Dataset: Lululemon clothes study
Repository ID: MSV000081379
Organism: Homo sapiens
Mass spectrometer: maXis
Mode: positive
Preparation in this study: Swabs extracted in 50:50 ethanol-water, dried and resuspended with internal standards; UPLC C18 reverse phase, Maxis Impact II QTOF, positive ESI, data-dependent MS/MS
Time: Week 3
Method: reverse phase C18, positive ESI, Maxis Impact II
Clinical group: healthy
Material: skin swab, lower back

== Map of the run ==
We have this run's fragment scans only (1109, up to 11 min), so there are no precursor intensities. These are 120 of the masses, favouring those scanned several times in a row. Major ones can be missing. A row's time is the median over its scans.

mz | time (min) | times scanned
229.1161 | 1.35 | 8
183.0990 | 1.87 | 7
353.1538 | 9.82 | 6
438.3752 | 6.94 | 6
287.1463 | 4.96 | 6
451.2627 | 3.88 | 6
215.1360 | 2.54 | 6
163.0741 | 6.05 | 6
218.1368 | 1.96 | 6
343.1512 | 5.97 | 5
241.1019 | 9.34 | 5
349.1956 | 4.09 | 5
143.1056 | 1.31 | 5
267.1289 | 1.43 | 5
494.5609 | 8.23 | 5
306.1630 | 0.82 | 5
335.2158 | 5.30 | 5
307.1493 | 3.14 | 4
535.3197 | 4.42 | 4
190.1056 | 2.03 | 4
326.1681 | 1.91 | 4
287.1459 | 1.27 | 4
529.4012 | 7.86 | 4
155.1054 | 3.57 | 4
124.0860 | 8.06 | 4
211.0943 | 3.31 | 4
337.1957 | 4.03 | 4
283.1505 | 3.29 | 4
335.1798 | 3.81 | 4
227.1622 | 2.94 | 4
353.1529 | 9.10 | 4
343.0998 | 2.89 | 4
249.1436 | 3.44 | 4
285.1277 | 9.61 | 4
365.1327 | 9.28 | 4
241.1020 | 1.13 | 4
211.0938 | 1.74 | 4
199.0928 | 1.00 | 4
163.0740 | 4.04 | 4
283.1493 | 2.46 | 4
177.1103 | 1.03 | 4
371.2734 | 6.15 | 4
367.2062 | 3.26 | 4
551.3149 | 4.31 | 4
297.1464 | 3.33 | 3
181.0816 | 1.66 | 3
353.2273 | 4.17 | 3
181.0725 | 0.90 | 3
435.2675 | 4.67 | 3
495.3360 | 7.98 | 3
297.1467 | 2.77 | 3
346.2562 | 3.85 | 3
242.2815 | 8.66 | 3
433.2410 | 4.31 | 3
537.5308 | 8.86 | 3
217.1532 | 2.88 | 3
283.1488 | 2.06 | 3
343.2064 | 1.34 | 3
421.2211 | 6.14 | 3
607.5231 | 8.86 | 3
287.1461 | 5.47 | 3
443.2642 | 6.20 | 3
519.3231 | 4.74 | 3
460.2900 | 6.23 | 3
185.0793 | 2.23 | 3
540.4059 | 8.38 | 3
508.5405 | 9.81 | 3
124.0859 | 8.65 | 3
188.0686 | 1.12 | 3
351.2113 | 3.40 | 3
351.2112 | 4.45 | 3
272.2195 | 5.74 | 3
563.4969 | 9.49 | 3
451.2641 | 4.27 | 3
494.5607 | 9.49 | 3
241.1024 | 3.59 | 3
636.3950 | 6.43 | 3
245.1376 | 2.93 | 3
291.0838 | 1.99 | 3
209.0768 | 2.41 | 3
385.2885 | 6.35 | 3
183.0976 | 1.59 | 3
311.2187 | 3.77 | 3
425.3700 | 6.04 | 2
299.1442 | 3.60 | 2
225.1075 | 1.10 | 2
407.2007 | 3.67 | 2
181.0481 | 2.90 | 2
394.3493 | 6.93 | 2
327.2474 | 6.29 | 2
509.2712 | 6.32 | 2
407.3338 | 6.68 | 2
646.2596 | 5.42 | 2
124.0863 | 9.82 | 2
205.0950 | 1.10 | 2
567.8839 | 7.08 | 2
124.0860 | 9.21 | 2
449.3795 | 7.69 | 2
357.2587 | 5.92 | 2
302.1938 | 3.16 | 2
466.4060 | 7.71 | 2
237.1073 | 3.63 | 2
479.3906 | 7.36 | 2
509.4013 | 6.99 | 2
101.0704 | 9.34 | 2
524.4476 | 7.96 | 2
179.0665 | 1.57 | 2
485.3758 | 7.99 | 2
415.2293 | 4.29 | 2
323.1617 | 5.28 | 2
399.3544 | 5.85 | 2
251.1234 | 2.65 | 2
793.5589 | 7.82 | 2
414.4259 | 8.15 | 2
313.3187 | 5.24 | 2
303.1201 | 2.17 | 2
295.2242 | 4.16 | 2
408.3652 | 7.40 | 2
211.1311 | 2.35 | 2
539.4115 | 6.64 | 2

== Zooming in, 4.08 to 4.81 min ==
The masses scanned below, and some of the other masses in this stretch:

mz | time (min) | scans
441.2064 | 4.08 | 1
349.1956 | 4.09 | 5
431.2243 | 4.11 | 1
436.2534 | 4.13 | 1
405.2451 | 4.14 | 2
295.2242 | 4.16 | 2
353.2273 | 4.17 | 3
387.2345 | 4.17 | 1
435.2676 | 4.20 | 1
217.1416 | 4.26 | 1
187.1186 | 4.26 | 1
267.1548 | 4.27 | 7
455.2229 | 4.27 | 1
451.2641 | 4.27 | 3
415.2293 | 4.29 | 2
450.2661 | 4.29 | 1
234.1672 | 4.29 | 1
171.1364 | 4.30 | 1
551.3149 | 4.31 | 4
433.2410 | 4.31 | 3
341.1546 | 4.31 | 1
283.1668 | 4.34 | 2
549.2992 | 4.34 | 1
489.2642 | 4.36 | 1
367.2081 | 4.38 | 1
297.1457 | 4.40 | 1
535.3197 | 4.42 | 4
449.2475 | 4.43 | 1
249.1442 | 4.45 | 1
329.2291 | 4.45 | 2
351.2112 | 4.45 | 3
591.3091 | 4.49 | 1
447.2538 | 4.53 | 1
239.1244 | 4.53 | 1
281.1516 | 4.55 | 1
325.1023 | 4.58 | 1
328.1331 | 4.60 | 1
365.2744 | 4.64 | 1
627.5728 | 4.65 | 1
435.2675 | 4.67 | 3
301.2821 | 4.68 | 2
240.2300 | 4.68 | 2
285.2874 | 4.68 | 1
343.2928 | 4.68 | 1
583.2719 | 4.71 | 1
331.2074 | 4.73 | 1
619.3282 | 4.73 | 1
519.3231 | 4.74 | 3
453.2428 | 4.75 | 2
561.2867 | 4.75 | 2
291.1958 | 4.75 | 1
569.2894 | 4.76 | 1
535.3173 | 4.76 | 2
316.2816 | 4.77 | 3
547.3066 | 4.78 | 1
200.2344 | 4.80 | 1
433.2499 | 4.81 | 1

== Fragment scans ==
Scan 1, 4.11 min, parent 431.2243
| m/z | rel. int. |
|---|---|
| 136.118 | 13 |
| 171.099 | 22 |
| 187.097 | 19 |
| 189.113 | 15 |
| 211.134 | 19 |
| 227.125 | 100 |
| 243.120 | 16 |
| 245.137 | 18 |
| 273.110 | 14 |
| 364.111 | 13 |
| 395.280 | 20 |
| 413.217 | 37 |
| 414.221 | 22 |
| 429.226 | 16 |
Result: Ion formula probably C21H35O9+. A better scan would help confirm this. Much of the strong signal is not assigned to this ion.

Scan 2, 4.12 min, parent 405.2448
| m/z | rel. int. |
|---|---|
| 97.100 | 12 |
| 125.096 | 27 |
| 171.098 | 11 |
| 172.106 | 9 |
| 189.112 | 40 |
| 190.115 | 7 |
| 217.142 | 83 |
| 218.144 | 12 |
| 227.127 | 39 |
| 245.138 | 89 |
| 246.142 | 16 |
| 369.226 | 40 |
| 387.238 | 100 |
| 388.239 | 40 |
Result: Ion formula probably C20H37O8+.
Fragment ions: m/z 97.100 C7H13+; m/z 125.096 C8H13O+; m/z 189.112 C9H17O4+; m/z 217.142 C11H21O4+; m/z 227.127 C12H19O4+; m/z 245.138 C12H21O5+; m/z 369.226 C20H33O6+ (loss of 2 H2O); m/z 387.238 C20H35O7+ (loss of H2O)

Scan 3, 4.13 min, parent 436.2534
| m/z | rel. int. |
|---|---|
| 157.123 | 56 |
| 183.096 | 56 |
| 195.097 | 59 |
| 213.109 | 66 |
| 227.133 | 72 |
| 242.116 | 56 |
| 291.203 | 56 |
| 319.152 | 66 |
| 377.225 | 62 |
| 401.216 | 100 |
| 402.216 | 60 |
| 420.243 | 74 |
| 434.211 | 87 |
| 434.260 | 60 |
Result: The ion is C20H38NO9+. A better scan would help confirm this.
Fragment ions: m/z 157.123 C9H17O2+; m/z 319.152 C18H23O5+; m/z 401.216 C20H33O8+ (loss of H2O + NH3); m/z 402.216 C19H32NO8+

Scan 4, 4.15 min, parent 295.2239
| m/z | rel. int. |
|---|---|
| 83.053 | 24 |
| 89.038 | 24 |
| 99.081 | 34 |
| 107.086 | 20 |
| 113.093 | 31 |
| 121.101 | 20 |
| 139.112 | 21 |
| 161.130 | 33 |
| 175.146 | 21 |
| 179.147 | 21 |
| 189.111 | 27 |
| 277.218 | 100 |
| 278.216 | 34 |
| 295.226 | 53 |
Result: The ion is C18H31O3+. A better scan would help confirm this. Much of the strong signal is not assigned to this ion.

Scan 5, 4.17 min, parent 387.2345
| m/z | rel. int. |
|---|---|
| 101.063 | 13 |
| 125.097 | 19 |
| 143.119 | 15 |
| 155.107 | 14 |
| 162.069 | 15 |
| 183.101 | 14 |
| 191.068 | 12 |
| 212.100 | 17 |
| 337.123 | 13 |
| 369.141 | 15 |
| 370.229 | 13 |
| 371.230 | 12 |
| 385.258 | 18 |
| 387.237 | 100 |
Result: Ion formula probably C20H35O7+. Another ion of the same compound would help confirm this.

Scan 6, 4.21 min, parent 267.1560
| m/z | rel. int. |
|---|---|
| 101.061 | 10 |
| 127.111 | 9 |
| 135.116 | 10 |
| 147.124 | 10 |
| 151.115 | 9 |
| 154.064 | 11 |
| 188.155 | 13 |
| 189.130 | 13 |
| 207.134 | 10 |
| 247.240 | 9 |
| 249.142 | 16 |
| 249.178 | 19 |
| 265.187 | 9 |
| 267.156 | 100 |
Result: Ion formula probably C15H23O4+. A better scan would help confirm this.

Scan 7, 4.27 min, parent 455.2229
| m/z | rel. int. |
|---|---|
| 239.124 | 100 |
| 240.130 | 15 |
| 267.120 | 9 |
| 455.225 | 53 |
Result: Ion formula probably C21H36NaO9+.
Fragment ions: m/z 239.124 C11H20NaO4+; m/z 455.225 precursor

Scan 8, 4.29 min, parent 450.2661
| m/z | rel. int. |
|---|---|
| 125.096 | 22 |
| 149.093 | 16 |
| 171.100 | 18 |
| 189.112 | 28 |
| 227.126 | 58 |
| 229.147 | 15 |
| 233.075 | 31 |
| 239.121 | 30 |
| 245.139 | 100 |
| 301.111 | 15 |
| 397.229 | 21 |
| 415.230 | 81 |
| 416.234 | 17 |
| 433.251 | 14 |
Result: The ion is C21H40NO9+. Class: Glycerolipids. A better scan would help confirm this.
Fragment ions: m/z 125.096 C8H13O+; m/z 171.100 C9H15O3+; m/z 189.112 C9H17O4+; m/z 227.126 C12H19O4+; m/z 245.139 C12H21O5+; m/z 415.230 C21H35O8+ (loss of H2O + NH3)

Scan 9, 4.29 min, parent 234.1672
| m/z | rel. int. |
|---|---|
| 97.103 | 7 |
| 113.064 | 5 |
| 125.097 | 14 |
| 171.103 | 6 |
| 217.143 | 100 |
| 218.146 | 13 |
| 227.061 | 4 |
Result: Tentatively azelaic acid monoethyl ester, CCOC(=O)CCCCCCCC(=O)O (C11H20O4, [M+NH4]+). A better scan would help confirm this.
Fragment ions: m/z 97.103 C7H13+; m/z 125.097 C8H13O+; m/z 171.103 C9H15O3+; m/z 217.143 C11H21O4+ (loss of NH3)
Ranked candidates for C11H20O4 [M+NH4]+: azelaic acid monoethyl ester, CCOC(=O)CCCCCCCC(=O)O: 0.62; not listed: 0.38

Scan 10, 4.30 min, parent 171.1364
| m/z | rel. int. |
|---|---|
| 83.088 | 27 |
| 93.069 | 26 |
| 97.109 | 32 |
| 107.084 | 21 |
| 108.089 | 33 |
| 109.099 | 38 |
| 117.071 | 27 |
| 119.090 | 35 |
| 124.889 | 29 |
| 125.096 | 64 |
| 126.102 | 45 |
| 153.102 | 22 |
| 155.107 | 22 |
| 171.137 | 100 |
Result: Ion formula probably C10H19O2+. May be an in-source fragment.

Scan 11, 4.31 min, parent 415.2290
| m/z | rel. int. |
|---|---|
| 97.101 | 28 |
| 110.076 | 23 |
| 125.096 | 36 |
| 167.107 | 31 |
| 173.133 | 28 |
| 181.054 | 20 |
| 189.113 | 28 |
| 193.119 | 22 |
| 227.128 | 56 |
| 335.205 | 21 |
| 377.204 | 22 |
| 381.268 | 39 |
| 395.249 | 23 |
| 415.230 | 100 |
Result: Ion formula probably C21H35O8+. A better scan would help confirm this. Much of the strong signal is not assigned to this ion.

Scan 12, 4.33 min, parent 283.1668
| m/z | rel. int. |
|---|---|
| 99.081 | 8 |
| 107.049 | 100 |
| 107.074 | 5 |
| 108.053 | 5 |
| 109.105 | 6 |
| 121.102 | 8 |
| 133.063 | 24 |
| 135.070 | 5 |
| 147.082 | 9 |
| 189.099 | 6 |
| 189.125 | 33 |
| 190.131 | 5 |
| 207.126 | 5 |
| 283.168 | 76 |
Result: Likely formula C19H22O2 ([M+H]+, ion C19H23O2+). A better scan would help confirm this.
Fragment ions: m/z 99.081 C6H11O+; m/z 107.049 C7H7O+; m/z 121.102 C9H13+; m/z 133.063 C9H9O+; m/z 147.082 C10H11O+; m/z 189.125 C13H17O+ (loss of C6H6O); m/z 283.168 precursor

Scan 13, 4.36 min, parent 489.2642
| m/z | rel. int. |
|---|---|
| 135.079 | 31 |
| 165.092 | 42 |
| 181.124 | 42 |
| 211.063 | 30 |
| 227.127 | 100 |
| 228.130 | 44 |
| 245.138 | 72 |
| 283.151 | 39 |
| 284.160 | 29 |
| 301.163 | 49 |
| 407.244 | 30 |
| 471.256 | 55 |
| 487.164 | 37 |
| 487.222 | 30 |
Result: Possibly a dimer of the ion at 245.138. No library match. Ranked ion formulas (unconfirmed): C23H41N2O7S+ 0.13. Mass differences fit H2O to 471.256.

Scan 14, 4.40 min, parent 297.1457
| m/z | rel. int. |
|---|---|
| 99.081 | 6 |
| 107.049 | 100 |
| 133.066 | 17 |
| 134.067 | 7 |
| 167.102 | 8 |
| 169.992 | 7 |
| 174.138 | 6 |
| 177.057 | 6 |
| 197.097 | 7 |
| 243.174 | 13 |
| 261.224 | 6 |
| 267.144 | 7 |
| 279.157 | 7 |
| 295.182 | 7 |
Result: Ion formula probably C19H21O3+.
Fragment ions: m/z 99.081 C6H11O+; m/z 107.049 C7H7O+; m/z 133.066 C9H9O+; m/z 177.057 C10H9O3+; m/z 197.097 C14H13O+
Ranked candidates for C19H20O3 [M+H]+: Platyphyllenone, O=C(C=CCCc1ccc(O)cc1)CCc1ccc(O)cc1: 0.20; not listed: 0.80

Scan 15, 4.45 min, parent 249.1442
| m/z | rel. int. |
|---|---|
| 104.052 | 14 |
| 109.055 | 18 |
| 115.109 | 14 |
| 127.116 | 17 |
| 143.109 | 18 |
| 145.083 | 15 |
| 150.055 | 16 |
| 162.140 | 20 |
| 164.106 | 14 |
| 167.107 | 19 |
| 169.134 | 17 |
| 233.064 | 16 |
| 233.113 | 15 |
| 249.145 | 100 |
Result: The ion is C13H22NaO3+. Another ion of the same compound would help confirm this.

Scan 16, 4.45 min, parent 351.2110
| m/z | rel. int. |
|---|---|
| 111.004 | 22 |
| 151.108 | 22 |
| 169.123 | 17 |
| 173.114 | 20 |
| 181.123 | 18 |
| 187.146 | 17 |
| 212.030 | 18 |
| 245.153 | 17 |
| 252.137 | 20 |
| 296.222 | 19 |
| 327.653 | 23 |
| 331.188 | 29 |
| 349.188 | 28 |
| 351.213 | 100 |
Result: Ion formula probably C18H32NaO5+. Another ion of the same compound would help confirm this.

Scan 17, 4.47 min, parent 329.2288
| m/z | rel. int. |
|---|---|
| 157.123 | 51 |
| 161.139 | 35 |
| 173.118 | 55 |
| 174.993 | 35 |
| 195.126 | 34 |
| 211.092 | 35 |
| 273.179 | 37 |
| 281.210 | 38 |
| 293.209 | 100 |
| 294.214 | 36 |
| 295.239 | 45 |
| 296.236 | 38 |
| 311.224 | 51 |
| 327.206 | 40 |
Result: Ion formula probably C18H33O5+. A better scan would help confirm this. Much of the strong signal is not assigned to this ion.

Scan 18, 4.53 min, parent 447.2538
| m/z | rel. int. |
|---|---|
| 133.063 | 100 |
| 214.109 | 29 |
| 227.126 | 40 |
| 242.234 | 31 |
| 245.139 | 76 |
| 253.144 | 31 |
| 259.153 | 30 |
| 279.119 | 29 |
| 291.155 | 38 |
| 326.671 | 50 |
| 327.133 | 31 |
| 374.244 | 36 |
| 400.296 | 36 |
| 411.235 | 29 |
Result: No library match. No formula scored well. Mass differences fit 2 H2O to 411.235.

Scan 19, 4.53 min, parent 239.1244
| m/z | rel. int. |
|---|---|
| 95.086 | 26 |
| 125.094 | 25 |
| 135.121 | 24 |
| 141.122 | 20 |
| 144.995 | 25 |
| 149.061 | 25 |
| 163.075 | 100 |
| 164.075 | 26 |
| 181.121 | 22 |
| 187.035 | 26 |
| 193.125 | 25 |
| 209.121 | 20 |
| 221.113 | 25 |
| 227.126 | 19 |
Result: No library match. Ranked ion formulas (unconfirmed): C11H20NaO4+ 0.09. Mass differences fit H2O to 221.113. Small ions: 95.086 C7H11+.

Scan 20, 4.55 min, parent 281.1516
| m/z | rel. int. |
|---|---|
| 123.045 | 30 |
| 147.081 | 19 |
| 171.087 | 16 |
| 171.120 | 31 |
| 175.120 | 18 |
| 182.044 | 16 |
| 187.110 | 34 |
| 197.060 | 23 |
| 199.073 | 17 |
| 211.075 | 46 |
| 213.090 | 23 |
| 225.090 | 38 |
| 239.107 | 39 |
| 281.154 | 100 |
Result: Ion formula probably C19H21O2+.
Fragment ions: m/z 123.045 C7H7O2+; m/z 147.081 C10H11O+; m/z 187.110 C13H15O+ (loss of C6H6O); m/z 197.060 C13H9O2+ (loss of C6H12); m/z 199.073 C13H11O2+ (loss of C6H10); m/z 211.075 C14H11O2+ (loss of C5H10); m/z 213.090 C14H13O2+ (loss of C5H8); m/z 225.090 C15H13O2+ (loss of C4H8); m/z 239.107 C16H15O2+ (loss of C3H6); m/z 281.154 precursor
Ranked candidates for C19H20O2 [M+H]+: 4-O-Methylhonokiol, C=CCc1ccc(O)c(-c2ccc(OC)c(CC=C)c2)c1: 0.47; not listed: 0.53

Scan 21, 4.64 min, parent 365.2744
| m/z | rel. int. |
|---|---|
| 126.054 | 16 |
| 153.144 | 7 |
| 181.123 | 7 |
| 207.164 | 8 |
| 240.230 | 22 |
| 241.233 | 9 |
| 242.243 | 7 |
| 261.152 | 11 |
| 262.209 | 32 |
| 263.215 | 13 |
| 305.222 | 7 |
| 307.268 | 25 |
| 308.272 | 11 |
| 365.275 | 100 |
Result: Ion formula probably C19H38N2NaO3+. A better scan would help confirm this.

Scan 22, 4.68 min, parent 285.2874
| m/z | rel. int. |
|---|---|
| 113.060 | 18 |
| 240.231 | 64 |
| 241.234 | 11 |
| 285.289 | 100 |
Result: Likely formula C17H36N2O ([M+H]+, ion C17H37N2O+). A better scan would help confirm this.
Fragment ions: m/z 240.231 C15H30NO+ (loss of C2H7N); m/z 285.289 precursor
Ranked candidates for C17H36N2O [M+H]+: N-[2-(dimethylamino)ethyl]tridecanamide, CCCCCCCCCCCCC(=O)NCCN(C)C: 0.13; N-[3-(Dimethylamino)propyl]dodecanamide, CCCCCCCCCCCC(=O)NCCCN(C)C: 0.07; N-[3-(ethylamino)propyl]dodecanamide, CCCCCCCCCCCC(=O)NCCCNCC: 0.06; not listed: 0.74

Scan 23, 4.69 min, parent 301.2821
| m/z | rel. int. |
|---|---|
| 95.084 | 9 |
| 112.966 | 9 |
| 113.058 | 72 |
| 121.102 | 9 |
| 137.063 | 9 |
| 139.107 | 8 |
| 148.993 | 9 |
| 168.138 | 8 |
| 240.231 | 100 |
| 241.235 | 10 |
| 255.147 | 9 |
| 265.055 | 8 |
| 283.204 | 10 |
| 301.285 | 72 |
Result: Tentatively lauramidopropyl dimethylamine oxide, CCCCCCCCCCCC(=O)NCCC[N+](C)(C)[O-] or a related isomer (C17H36N2O2, [M+H]+). Class: Fatty Acyls. A better scan would help confirm this.
Fragment ions: m/z 95.084 C7H11+; m/z 113.058 C6H9O2+; m/z 121.102 C9H13+; m/z 240.231 C15H30NO+ (loss of C2H7NO); m/z 301.285 precursor

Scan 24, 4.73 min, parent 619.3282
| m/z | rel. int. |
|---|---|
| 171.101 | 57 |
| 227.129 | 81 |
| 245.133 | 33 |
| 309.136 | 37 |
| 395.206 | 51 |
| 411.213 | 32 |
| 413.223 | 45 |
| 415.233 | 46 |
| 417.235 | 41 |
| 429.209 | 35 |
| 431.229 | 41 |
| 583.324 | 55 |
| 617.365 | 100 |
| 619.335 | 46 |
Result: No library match. No formula scored well.

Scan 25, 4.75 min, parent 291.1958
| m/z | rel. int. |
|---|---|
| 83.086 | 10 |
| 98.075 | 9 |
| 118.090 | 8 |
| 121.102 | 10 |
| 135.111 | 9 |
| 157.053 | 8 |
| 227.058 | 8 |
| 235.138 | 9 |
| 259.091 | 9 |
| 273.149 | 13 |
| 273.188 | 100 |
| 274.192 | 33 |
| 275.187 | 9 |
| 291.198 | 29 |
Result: Ion formula probably C18H27O3+.
Fragment ions: m/z 83.086 C6H11+; m/z 121.102 C9H13+; m/z 273.188 C18H25O2+ (loss of H2O); m/z 291.198 precursor

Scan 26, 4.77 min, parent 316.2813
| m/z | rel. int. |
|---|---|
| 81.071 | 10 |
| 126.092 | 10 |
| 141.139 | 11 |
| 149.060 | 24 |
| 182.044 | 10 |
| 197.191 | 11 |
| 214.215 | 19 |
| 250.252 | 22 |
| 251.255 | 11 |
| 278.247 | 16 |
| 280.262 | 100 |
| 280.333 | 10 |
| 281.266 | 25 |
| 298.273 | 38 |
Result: Ion formula probably C18H38NO3+. A better scan would help confirm this.
Fragment ions: m/z 81.071 C6H9+; m/z 126.092 C7H12NO+; m/z 197.191 C13H25O+; m/z 214.215 C13H28NO+; m/z 250.252 C17H32N+; m/z 280.262 C18H34NO+ (loss of 2 H2O); m/z 298.273 C18H36NO2+ (loss of H2O)
Ranked candidates: FA 18:1+1O, CCCCCCCCC1OC1CCCCCCCC(=O)O as [M+NH4]+: 0.09; 2,18-dihydroxyoctadecanamide, NC(=O)C(O)CCCCCCCCCCCCCCCCO as [M+H]+: 0.03; not listed: 0.88

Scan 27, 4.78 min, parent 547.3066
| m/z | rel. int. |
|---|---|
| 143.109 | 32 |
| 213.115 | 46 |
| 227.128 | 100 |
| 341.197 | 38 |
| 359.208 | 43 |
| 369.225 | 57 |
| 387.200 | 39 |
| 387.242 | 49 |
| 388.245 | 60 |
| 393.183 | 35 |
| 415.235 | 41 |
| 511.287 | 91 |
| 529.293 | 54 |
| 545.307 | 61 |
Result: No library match. No formula scored well. Mass differences fit H2O to 529.293, 2 H2O to 511.287.

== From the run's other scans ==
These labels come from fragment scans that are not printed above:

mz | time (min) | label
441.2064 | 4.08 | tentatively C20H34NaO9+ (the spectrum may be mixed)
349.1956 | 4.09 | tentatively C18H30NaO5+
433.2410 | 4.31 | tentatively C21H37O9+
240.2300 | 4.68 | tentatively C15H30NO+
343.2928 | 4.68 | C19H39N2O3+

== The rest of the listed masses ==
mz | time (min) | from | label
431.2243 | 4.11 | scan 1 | tentatively C21H35O9+ (the spectrum may be mixed)
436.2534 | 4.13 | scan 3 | probably C20H38NO9+
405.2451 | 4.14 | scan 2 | tentatively C20H37O8+
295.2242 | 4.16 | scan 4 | probably C18H31O3+ (the spectrum may be mixed)
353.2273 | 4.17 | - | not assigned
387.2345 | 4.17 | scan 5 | tentatively C20H35O7+
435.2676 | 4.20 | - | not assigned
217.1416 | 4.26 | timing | probably [M+H]+ of the molecule that gives 234.1672 (tentatively azelaic acid monoethyl ester)
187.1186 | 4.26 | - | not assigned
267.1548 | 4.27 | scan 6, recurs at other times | tentatively C15H23O4+ (perhaps background, or a peak's tail)
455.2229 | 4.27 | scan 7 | tentatively C21H36NaO9+
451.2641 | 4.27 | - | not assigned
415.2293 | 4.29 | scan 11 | tentatively C21H35O8+ (the spectrum may be mixed)
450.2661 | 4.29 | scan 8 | probably C21H40NO9+
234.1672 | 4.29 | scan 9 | tentatively azelaic acid monoethyl ester, C11H20O4 [M+NH4]+
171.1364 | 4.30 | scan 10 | tentatively C10H19O2+
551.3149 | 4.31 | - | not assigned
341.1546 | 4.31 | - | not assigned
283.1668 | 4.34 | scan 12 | probably C19H22O2 [M+H]+
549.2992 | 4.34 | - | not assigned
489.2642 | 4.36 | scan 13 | not assigned
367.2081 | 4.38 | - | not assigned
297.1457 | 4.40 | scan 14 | tentatively C19H21O3+
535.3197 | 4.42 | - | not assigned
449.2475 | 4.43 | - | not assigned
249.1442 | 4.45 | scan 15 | probably C13H22NaO3+
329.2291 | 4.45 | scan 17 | tentatively C18H33O5+ (the spectrum may be mixed)
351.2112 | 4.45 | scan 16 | tentatively C18H32NaO5+
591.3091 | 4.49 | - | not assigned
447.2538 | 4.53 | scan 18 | not assigned
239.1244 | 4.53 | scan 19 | not assigned
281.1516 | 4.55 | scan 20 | tentatively C19H21O2+
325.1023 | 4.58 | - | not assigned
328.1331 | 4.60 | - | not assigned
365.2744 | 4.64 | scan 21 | tentatively C19H38N2NaO3+
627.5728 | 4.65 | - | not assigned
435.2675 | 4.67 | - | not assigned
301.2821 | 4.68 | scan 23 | tentatively lauramidopropyl dimethylamine oxide or an isomer, C17H36N2O2 [M+H]+, usually a lab contaminant
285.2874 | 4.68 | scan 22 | probably C17H36N2O [M+H]+
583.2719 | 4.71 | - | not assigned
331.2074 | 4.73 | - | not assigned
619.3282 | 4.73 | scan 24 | not assigned
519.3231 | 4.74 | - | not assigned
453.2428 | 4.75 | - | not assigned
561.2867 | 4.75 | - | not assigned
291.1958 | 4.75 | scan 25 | tentatively C18H27O3+
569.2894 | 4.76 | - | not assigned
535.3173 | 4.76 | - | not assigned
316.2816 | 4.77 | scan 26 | tentatively C18H38NO3+
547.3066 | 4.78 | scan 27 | not assigned
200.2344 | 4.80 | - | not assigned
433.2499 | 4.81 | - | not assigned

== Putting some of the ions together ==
- At 4.29 min, 2 masses probably come from one molecule, tentatively azelaic acid monoethyl ester (C11H20O4): 234.1672 [M+NH4]+ and 217.1416 [M+H]+.